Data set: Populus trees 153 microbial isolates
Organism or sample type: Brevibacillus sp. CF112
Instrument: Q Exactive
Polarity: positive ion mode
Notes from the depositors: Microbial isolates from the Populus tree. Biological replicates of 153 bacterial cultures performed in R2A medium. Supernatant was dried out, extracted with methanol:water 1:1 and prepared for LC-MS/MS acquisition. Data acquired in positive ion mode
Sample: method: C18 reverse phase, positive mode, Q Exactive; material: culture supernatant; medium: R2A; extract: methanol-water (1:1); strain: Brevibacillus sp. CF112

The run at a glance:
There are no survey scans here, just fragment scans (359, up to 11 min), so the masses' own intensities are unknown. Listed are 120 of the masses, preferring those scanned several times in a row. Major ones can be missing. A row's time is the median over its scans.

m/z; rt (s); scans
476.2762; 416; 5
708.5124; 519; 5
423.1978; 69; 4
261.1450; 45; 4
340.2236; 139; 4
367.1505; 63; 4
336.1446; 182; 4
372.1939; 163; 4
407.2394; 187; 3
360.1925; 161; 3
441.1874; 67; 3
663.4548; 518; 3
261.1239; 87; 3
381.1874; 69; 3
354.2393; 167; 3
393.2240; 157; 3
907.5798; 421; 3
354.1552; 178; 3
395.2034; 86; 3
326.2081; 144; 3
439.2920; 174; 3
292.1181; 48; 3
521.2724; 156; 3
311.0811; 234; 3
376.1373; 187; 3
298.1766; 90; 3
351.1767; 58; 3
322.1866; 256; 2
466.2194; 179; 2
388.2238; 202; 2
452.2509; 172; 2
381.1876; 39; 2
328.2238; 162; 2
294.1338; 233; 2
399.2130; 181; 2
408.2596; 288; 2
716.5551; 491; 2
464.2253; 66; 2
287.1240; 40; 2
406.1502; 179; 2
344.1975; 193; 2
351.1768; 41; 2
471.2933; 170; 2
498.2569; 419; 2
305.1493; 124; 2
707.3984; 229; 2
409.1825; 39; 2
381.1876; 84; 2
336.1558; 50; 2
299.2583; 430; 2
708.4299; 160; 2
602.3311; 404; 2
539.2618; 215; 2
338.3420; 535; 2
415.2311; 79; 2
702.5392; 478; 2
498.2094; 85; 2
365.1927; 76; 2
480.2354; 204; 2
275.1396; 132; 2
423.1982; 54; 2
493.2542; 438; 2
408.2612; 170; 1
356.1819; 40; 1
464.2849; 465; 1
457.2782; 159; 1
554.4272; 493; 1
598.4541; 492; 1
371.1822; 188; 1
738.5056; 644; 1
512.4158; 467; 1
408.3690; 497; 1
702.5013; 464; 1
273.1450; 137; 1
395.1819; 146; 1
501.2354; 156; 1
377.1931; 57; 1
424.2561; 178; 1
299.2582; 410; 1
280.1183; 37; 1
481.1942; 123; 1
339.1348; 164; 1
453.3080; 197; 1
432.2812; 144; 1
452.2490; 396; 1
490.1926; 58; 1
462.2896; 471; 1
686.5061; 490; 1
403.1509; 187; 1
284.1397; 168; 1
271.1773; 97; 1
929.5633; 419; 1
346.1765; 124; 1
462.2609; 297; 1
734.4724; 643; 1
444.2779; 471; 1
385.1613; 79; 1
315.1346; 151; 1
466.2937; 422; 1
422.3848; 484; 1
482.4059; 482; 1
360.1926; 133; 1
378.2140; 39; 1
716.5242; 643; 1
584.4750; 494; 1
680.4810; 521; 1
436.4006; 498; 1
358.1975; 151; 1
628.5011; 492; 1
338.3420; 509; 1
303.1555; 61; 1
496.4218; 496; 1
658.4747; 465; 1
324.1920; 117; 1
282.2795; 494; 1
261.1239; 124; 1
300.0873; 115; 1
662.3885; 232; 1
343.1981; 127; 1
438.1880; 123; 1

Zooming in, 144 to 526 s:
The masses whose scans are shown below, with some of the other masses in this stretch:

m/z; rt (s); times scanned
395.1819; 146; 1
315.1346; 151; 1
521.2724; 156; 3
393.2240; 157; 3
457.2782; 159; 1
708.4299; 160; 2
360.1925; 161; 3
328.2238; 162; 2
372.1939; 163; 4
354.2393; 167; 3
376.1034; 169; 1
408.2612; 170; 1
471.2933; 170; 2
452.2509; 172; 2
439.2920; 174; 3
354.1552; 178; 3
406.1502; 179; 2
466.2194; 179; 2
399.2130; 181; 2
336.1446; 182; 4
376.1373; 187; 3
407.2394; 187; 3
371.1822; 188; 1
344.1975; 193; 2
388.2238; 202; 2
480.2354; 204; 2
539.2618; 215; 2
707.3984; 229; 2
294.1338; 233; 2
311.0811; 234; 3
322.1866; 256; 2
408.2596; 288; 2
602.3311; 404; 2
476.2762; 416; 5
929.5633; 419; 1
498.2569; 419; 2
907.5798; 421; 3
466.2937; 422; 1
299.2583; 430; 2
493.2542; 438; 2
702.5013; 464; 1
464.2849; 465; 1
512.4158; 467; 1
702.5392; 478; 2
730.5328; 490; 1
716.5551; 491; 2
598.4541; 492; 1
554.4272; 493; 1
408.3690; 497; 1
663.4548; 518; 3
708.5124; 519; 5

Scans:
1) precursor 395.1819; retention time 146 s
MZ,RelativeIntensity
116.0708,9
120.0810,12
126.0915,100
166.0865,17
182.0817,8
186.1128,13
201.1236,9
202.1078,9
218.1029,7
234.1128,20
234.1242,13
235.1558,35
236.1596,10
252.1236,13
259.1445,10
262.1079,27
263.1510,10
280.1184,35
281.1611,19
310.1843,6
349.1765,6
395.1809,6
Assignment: C19H27N2O7+; most likely C19H26N2O7 as [M+H]+. No structure assigned. Estimated probability 0.94. Class: Carboxylic acids and derivatives.
Peak assignments:
116.0708 = C5H10NO2+
120.0810 = C8H10N+
126.0915 = C7H12NO+
166.0865 = C9H12NO2+
182.0817 = C9H12NO3+
186.1128 = C9H16NO3+
201.1236 = C9H17N2O3+ (loss of C10H10O4)
202.1078 = C9H16NO4+ (loss of C10H11NO3)
218.1029 = C9H16NO5+ (loss of C10H11NO2)
234.1128 = C13H16NO3+ (loss of C6H11NO4)
252.1236 = C13H18NO4+ (loss of C6H9NO3)
259.1445 = C15H19N2O2+ (loss of C4H8O5)
262.1079 = C14H16NO4+ (loss of C5H11NO3)
263.1510 = C15H21NO3+•
280.1184 = C14H18NO5+ (loss of C5H9NO2)
349.1765 = C18H25N2O5+ (loss of CH2O2)
395.1809 = precursor

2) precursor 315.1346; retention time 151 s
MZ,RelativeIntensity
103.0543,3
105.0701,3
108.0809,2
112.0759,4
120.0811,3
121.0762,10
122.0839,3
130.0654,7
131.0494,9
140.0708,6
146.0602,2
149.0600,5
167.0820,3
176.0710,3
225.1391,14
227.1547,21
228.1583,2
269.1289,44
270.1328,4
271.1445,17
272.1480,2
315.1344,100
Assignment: C17H19N2O4+; most likely C17H18N2O4 as [M+H]+. No structure assigned. Estimated probability 0.85.
Peak assignments:
103.0543 = C8H7+
105.0701 = C8H9+
108.0809 = C7H10N+
112.0759 = C6H10NO+
120.0811 = C8H10N+ (loss of C9H9NO4)
121.0762 = C7H9N2+ (loss of C10H10O4)
130.0654 = C9H8N+ (loss of C8H11NO4)
131.0494 = C9H7O+ (loss of C8H12N2O3)
140.0708 = C7H10NO2+ (loss of C10H9NO2)
146.0602 = C9H8NO+ (loss of C8H11NO3)
149.0600 = C9H9O2+ (loss of C8H10N2O2)
167.0820 = C8H11N2O2+ (loss of C9H8O2)
176.0710 = C10H10NO2+ (loss of C7H9NO2)
225.1391 = C15H17N2+ (loss of C2H2O4)
227.1547 = C15H19N2+ (loss of C2O4)
269.1289 = C16H17N2O2+ (loss of CH2O2)
271.1445 = C16H19N2O2+ (loss of CO2)
315.1344 = precursor

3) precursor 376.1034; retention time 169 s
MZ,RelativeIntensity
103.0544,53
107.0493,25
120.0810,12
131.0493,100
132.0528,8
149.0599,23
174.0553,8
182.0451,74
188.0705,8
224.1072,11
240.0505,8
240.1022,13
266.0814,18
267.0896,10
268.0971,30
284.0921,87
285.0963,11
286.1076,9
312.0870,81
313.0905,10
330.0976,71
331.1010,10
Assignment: Composition C18H18NO8+; not identified further. Estimated probability 0.99. Class: Carboxylic acids and derivatives.
Peak assignments:
103.0544 = C8H7+
107.0493 = C7H7O+
120.0810 = C8H10N+
131.0493 = C9H7O+
149.0599 = C9H9O2+
174.0553 = C10H8NO2+
182.0451 = C8H8NO4+ (loss of C10H10O4)
188.0705 = C11H10NO2+ (loss of C7H8O6)
224.1072 = C15H14NO+ (loss of C3H4O7)
240.0505 = C10H10NO6+ (loss of C8H8O2)
240.1022 = C15H14NO2+ (loss of C3H4O6)
266.0814 = C16H12NO3+ (loss of C2H6O5)
267.0896 = C16H13NO3+•
268.0971 = C16H14NO3+ (loss of C2H4O5)
284.0921 = C16H14NO4+ (loss of C2H4O4)
286.1076 = C16H16NO4+ (loss of C2H2O4)
312.0870 = C17H14NO5+ (loss of CH2O2 + H2O)
330.0976 = C17H16NO6+ (loss of CH2O2)

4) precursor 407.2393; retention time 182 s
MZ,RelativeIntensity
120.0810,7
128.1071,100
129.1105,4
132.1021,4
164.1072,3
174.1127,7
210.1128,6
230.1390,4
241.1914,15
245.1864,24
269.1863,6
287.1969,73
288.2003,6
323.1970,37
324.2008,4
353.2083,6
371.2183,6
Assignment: Composition C18H35N2O8+; not identified further. Estimated probability 0.91.
Peak assignments:
120.0810 = C8H10N+
128.1071 = C7H14NO+
174.1127 = C8H16NO3+
210.1128 = C11H16NO3+
230.1390 = C11H20NO4+ (loss of C7H15NO4)
241.1914 = C13H25N2O2+ (loss of C5H10O6)
245.1864 = C12H25N2O3+ (loss of C6H10O5)
269.1863 = C14H25N2O3+ (loss of C4H10O5)
287.1969 = C14H27N2O4+ (loss of C4H8O4)
323.1970 = C17H27N2O4+
353.2083 = C18H29N2O5+ (loss of 3 H2O)
371.2183 = C18H31N2O6+ (loss of 2 H2O)

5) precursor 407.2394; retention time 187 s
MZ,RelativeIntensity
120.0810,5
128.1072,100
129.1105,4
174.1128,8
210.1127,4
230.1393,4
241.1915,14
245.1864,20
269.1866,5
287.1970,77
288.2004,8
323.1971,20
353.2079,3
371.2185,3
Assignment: C18H35N2O8+; most likely C18H34N2O8 as [M+H]+. No structure assigned. Estimated probability 0.88.
Peak assignments:
120.0810 = C8H10N+
128.1072 = C7H14NO+
174.1128 = C8H16NO3+
241.1915 = C13H25N2O2+ (loss of C5H10O6)
245.1864 = C12H25N2O3+ (loss of C6H10O5)
269.1866 = C14H25N2O3+ (loss of C4H10O5)
287.1970 = C14H27N2O4+ (loss of C4H8O4)
323.1971 = C17H27N2O4+

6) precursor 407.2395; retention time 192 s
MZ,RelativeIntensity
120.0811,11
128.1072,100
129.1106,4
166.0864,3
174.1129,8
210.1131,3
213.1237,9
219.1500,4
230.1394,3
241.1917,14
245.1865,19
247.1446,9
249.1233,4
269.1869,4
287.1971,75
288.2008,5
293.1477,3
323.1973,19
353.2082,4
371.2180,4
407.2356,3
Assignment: C18H35N2O8+; most likely C18H34N2O8 as [M+H]+. No structure assigned. Estimated probability 0.86.
Peak assignments:
120.0811 = C8H10N+
128.1072 = C7H14NO+
174.1129 = C8H16NO3+
213.1237 = C10H17N2O3+ (loss of C8H18O5)
241.1917 = C13H25N2O2+ (loss of C5H10O6)
245.1865 = C12H25N2O3+ (loss of C6H10O5)
269.1869 = C14H25N2O3+ (loss of C4H10O5)
287.1971 = C14H27N2O4+ (loss of C4H8O4)
323.1973 = C17H27N2O4+
353.2082 = C18H29N2O5+ (loss of 3 H2O)
407.2356 = precursor

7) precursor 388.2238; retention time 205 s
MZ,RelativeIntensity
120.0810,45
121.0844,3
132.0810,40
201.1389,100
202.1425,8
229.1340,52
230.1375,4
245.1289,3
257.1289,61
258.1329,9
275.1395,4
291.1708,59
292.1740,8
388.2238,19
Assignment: C21H30N3O4+; most likely C21H29N3O4 as [M+H]+. No structure assigned. Estimated probability 0.87. Class: Carboxylic acids and derivatives.
Peak assignments:
120.0810 = C8H10N+
132.0810 = C9H10N+
201.1389 = C13H17N2+ (loss of C8H13NO4)
229.1340 = C14H17N2O+ (loss of C7H13NO3)
257.1289 = C15H17N2O2+ (loss of C6H13NO2)
291.1708 = C16H23N2O3+ (loss of C5H7NO)
388.2238 = precursor

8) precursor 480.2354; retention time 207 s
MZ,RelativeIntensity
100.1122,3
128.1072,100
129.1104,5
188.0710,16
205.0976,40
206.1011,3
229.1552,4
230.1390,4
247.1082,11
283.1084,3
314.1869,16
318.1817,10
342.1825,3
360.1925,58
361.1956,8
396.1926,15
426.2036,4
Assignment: C23H34N3O8+; most likely C23H33N3O8 as [M+H]+. No structure assigned. Estimated probability 0.87.
Peak assignments:
128.1072 = C7H14NO+
188.0710 = C11H10NO2+
205.0976 = C11H13N2O2+
229.1552 = C11H21N2O3+
230.1390 = C11H20NO4+
247.1082 = C13H15N2O3+
314.1869 = C18H24N3O2+ (loss of C5H10O6)
318.1817 = C17H24N3O3+ (loss of C6H10O5)
360.1925 = C19H26N3O4+ (loss of C4H8O4)
396.1926 = C22H26N3O4+

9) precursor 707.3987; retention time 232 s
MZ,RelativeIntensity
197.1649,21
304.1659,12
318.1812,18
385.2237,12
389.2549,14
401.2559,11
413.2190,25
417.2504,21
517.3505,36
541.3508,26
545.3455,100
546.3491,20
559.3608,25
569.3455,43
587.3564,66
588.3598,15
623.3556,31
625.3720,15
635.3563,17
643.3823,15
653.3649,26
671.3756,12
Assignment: C34H55N6O10+; most likely C34H54N6O10 as [M+H]+. No structure assigned. Estimated probability 0.84.
Peak assignments:
197.1649 = C11H21N2O+
304.1659 = C16H22N3O3+
318.1812 = C17H24N3O3+
401.2559 = C22H33N4O3+
545.3455 = C28H45N6O5+ (loss of C6H10O5)
643.3823 = C33H51N6O7+ (loss of CH2O2 + H2O)
653.3649 = C34H49N6O7+ (loss of 3 H2O)
671.3756 = C34H51N6O8+ (loss of 2 H2O)

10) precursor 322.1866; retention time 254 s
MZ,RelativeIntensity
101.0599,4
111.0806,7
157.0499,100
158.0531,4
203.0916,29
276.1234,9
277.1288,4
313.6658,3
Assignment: C14H28NO7+; most likely C14H24O7 as [M+NH4]+. No structure assigned. Estimated probability 0.88.
Peak assignments:
101.0599 = C5H9O2+
111.0806 = C7H11O+
157.0499 = C7H9O4+
203.0916 = C9H15O5+ (loss of C5H13NO2)

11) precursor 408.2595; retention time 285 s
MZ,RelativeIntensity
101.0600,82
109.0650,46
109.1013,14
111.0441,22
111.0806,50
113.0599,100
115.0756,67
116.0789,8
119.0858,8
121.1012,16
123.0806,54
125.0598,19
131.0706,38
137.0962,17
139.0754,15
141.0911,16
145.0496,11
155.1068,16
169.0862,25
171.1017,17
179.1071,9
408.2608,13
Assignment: C19H38NO8+; most likely C19H34O8 as [M+NH4]+. No structure assigned. Estimated probability 0.77.
Peak assignments:
101.0600 = C5H9O2+
109.0650 = C7H9O+
109.1013 = C8H13+
111.0441 = C6H7O2+
111.0806 = C7H11O+
113.0599 = C6H9O2+
115.0756 = C6H11O2+
119.0858 = C9H11+
121.1012 = C9H13+
123.0806 = C8H11O+
125.0598 = C7H9O2+
131.0706 = C6H11O3+
137.0962 = C9H13O+
139.0754 = C8H11O2+
141.0911 = C8H13O2+
145.0496 = C6H9O4+
155.1068 = C9H15O2+
169.0862 = C9H13O3+
171.1017 = C9H15O3+
179.1071 = C11H15O2+
408.2608 = precursor

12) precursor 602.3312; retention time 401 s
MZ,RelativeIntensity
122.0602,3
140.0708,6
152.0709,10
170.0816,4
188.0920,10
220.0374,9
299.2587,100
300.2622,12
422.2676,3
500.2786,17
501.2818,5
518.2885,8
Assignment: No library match. No confident formula. Small ions: 152.0709 C8H10NO2+, 140.0708 C7H10NO2+.

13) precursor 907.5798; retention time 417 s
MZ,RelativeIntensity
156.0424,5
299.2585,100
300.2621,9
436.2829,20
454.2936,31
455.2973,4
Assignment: Composition C42H89N2O14P2+; not identified further. Estimated probability 0.90. Class: Glycerophospholipids.
Peak assignments:
156.0424 = C3H11NO4P+
299.2585 = C18H35O3+
436.2829 = C21H43NO6P+
454.2936 = C21H45NO7P+
Possible structures for C21H44NO7P [2M+H]+ (probability):
CCCCCCCCCCCCCCC(=O)OCC(O)COP(=O)(O)OCCNC (in silico) 0.17
CCC(C)CCCCCCCCCCC(=O)OCC(O)COP(=O)(O)OCCNC 0.14
not listed 0.69

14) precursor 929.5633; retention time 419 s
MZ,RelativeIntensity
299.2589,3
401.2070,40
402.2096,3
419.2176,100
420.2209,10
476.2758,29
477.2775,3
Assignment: A weak lead: PE O-16:0, C21H44NO7P, [2M+Na]+. Another ion of the same compound would help confirm this. Estimated probability 0.51.

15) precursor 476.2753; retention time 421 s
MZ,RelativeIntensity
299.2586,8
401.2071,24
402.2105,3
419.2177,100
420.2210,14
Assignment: Appears at about the same time as scan 14, and together they fit one molecule, C21H44NO7P, as [2M+Na]+ there and [M+Na]+ here. The ion is then C21H44NNaO7P+.
Peak assignments:
299.2586 = C18H35O3+ (loss of C3H9NNaO4P)
401.2071 = C18H35NaO6P+ (loss of C3H9NO)
419.2177 = C18H37NaO7P+ (loss of C3H7N)
Possible structures for C21H44NO7P [M+Na]+ (probability):
CCC(C)CCCCCCCCCCC(=O)OCC(O)COP(=O)(O)OCCNC 0.30
CCCCCCCCCCCCCCC(=O)OCC(O)COP(=O)(O)OCCNC (in silico) 0.14
not listed 0.56

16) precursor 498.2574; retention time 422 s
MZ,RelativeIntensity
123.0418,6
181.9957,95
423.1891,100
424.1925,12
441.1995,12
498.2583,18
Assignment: Elutes with scan 14, and together they fit one molecule, C21H44NO7P, as [2M+Na]+ there and [M+2Na-H]+ here. From this scan alone: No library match. Candidate ion formulas, none certain: C25H37N3NaO6+, score 0.10.

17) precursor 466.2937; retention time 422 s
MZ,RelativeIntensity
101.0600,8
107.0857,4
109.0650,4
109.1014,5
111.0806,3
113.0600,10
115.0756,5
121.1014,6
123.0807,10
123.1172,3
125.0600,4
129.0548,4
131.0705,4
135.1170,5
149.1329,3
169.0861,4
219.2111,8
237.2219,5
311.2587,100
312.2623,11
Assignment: Composition C22H45NO7P+; not identified further. Estimated probability 0.95. Class: Glycerophospholipids.
Peak assignments:
101.0600 = C5H9O2+
109.0650 = C7H9O+
109.1014 = C8H13+
113.0600 = C6H9O2+
115.0756 = C6H11O2+
121.1014 = C9H13+
123.0807 = C8H11O+
129.0548 = C6H9O3+
131.0705 = C6H11O3+
135.1170 = C10H15+
169.0861 = C9H13O3+
219.2111 = C16H27+
237.2219 = C16H29O+
311.2587 = C19H35O3+ (loss of C3H10NO4P)

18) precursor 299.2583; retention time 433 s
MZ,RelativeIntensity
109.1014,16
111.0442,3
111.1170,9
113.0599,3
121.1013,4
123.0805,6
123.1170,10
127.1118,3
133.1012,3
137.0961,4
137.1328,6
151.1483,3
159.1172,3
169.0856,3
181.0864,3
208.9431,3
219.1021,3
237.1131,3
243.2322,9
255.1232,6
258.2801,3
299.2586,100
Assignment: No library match. Candidate ion formulas, none certain: C18H35O3+, score 0.42. Small ions: 151.1483 C11H19+, 137.1328 C10H17+, 127.1118 C8H15O+, 123.1170 C9H15+, 113.0599 C6H9O2+, 111.1170 C8H15+, 109.1014 C8H13+.

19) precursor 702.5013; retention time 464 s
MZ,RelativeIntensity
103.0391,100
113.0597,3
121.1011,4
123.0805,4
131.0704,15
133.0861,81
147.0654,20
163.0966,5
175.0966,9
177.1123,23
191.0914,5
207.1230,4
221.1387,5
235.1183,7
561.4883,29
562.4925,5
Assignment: C34H72NO13+; most likely C34H68O13 as [M+NH4]+. No structure assigned. Estimated probability 0.97. Class: Carboxylic acids and derivatives.
Peak assignments:
103.0391 = C4H7O3+
131.0704 = C6H11O3+
133.0861 = C6H13O3+
147.0654 = C6H11O4+
163.0966 = C7H15O4+
175.0966 = C8H15O4+
177.1123 = C8H17O4+
191.0914 = C8H15O5+
221.1387 = C10H21O5+
235.1183 = C10H19O6+
Possible structures for C34H68O13 [M+NH4]+ (probability):
CCCCCCCCOCCOCCOCCOCCOCCOCCOCCOCCOCCOCCOCC(=O)OC(C)(C)C 0.19
CCCCCCCCCCCCOCCOCCOCCOCCOCCOCCOCCOCCOCCOCCOCC(=O)O 0.10
CCCCCCCCCCCCOC(=O)COCCOCCOCCOCCOCCOCCOCCOCCOCCOCCO (in silico) 0.03
not listed 0.68

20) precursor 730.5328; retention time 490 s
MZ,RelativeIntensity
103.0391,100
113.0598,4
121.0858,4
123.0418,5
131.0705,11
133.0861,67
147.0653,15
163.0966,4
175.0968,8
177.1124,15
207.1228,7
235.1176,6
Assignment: C36H76NO13+; most likely C36H72O13 as [M+NH4]+. No structure assigned. Estimated probability 0.96. Class: Carboxylic acids and derivatives.
Peak assignments:
103.0391 = C4H7O3+
121.0858 = C5H13O3+
131.0705 = C6H11O3+
133.0861 = C6H13O3+
147.0653 = C6H11O4+
163.0966 = C7H15O4+
175.0968 = C8H15O4+
177.1124 = C8H17O4+
207.1228 = C9H19O5+
235.1176 = C10H19O6+
Possible structures for C36H72O13 [M+NH4]+ (probability):
CCCCCCCCCCCCCCOCCOCCOCCOCCOCCOCCOCCOCCOCCOCCOCC(=O)O 0.34
CCCCCCCCCCOCCOCCOCCOCCOCCOCCOCCOCCOCCOCCOCC(=O)OC(C)(C)C 0.16
CCCCCCCCCCCCCCOC(=O)COCCOCCOCCOCCOCCOCCOCCOCCOCCOCCO (in silico) 0.03
not listed 0.47

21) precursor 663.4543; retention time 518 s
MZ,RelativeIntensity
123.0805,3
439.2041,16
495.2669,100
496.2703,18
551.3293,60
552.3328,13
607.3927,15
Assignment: [M+H]+ of C42H63O4P, probably Tris(2,4-di-tert-butylphenyl)phosphate, CC(C)(C)c1ccc(OP(=O)(Oc2ccc(C(C)(C)C)cc2C(C)(C)C)Oc2ccc(C(C)(C)C)cc2C(C)(C)C)c(C(C)(C)C)c1. Estimated probability 0.83. Class: Organic phosphoric acids and derivatives.
Peak assignments:
439.2041 = C26H32O4P+
495.2669 = C30H40O4P+ (loss of C12H24)
551.3293 = C34H48O4P+ (loss of C8H16)
607.3927 = C38H56O4P+ (loss of C4H8)
Possible structures for C42H63O4P [M+H]+ (probability):
Tris(2,4-di-tert-butylphenyl)phosphate, CC(C)(C)c1ccc(OP(=O)(Oc2ccc(C(C)(C)C)cc2C(C)(C)C)Oc2ccc(C(C)(C)C)cc2C(C)(C)C)c(C(C)(C)C)c1 0.83
not listed 0.17

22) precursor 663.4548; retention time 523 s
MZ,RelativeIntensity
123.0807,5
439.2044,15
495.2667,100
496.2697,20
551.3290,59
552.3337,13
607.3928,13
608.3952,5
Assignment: [M+H]+ of C42H63O4P, probably Tris(2,4-di-tert-butylphenyl)phosphate, CC(C)(C)c1ccc(OP(=O)(Oc2ccc(C(C)(C)C)cc2C(C)(C)C)Oc2ccc(C(C)(C)C)cc2C(C)(C)C)c(C(C)(C)C)c1. Estimated probability 0.82. Class: Organic phosphoric acids and derivatives.
Peak assignments:
123.0807 = C8H11O+
439.2044 = C26H32O4P+
495.2667 = C30H40O4P+ (loss of C12H24)
551.3290 = C34H48O4P+ (loss of C8H16)
607.3928 = C38H56O4P+ (loss of C4H8)
Possible structures for C42H63O4P [M+H]+ (probability):
Tris(2,4-di-tert-butylphenyl)phosphate, CC(C)(C)c1ccc(OP(=O)(Oc2ccc(C(C)(C)C)cc2C(C)(C)C)Oc2ccc(C(C)(C)C)cc2C(C)(C)C)c(C(C)(C)C)c1 0.82
not listed 0.18

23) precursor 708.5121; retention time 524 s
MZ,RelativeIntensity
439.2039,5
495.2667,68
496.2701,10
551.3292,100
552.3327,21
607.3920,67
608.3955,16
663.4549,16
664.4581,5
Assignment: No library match. Candidate ion formulas, none certain: C44H71NO4P+, score 0.16. Losses from the precursor: C2H7N to 663.4549.

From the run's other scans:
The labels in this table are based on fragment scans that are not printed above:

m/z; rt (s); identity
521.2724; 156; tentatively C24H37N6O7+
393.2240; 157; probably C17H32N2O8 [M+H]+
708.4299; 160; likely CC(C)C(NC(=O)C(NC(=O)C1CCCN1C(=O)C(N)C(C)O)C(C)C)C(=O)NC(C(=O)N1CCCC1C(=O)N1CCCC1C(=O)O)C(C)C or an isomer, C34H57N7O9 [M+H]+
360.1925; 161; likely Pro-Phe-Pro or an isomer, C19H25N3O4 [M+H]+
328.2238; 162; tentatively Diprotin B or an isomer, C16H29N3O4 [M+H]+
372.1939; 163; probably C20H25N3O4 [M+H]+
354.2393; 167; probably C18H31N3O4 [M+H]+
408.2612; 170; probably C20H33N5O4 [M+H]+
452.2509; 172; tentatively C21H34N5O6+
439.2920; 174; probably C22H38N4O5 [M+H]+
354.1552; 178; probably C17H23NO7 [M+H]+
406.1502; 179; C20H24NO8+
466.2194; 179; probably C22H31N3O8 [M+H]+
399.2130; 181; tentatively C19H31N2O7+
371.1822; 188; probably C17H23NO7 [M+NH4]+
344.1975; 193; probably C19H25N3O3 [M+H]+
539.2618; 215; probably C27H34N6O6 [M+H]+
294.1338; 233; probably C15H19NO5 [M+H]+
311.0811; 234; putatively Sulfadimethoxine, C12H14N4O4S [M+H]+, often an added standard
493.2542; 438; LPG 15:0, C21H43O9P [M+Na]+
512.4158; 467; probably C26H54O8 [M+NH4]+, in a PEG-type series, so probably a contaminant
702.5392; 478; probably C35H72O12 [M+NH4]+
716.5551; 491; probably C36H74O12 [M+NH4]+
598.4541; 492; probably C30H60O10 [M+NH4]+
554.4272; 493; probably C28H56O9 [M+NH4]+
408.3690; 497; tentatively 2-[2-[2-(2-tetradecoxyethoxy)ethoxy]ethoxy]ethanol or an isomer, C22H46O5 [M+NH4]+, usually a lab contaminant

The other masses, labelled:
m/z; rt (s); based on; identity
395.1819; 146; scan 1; probably C19H26N2O7 [M+H]+
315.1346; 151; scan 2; probably C17H18N2O4 [M+H]+
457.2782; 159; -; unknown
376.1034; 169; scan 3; C18H18NO8+
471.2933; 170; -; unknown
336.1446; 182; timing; probably [M+H-H2O]+ of the molecule that gives 354.1552 (C17H23NO7)
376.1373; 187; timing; probably [M+Na]+ of the molecule that gives 371.1822 (C17H23NO7)
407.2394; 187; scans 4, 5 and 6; probably C18H34N2O8 [M+H]+
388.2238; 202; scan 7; probably C21H29N3O4 [M+H]+
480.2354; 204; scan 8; probably C23H33N3O8 [M+H]+
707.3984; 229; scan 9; probably C34H54N6O10 [M+H]+
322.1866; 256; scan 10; probably C14H24O7 [M+NH4]+
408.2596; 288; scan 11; probably C19H34O8 [M+NH4]+
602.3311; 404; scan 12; unknown
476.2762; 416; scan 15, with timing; probably [M+Na]+ of the molecule that gives 929.5633 (tentatively PE O-16:0)
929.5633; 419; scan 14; tentatively PE O-16:0, C21H44NO7P [2M+Na]+
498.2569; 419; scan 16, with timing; probably [M+2Na-H]+ of the molecule that gives 929.5633 (tentatively PE O-16:0)
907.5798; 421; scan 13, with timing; probably [2M+H]+ of the molecule that gives 929.5633 (tentatively PE O-16:0)
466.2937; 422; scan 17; C22H45NO7P+
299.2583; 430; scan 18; unknown
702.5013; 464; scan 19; probably C34H68O13 [M+NH4]+, in a PEG-type series, so probably a contaminant
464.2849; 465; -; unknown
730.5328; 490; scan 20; probably C36H72O13 [M+NH4]+
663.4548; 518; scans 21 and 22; likely Tris(2,4-di-tert-butylphenyl)phosphate, C42H63O4P [M+H]+, usually a lab contaminant
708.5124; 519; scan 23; unknown

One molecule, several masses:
- At 178 s, 2 masses probably come from one molecule, C17H23NO7: 354.1552 [M+H]+ and 336.1446 [M+H-H2O]+.
- At 188 s, 2 masses probably come from one molecule, C17H23NO7: 371.1822 [M+NH4]+ and 376.1373 [M+Na]+.
- At 419 s, 4 masses probably come from one molecule, tentatively PE O-16:0 (C21H44NO7P): 929.5633 [2M+Na]+, 476.2762 [M+Na]+, 498.2569 [M+2Na-H]+ and 907.5798 [2M+H]+.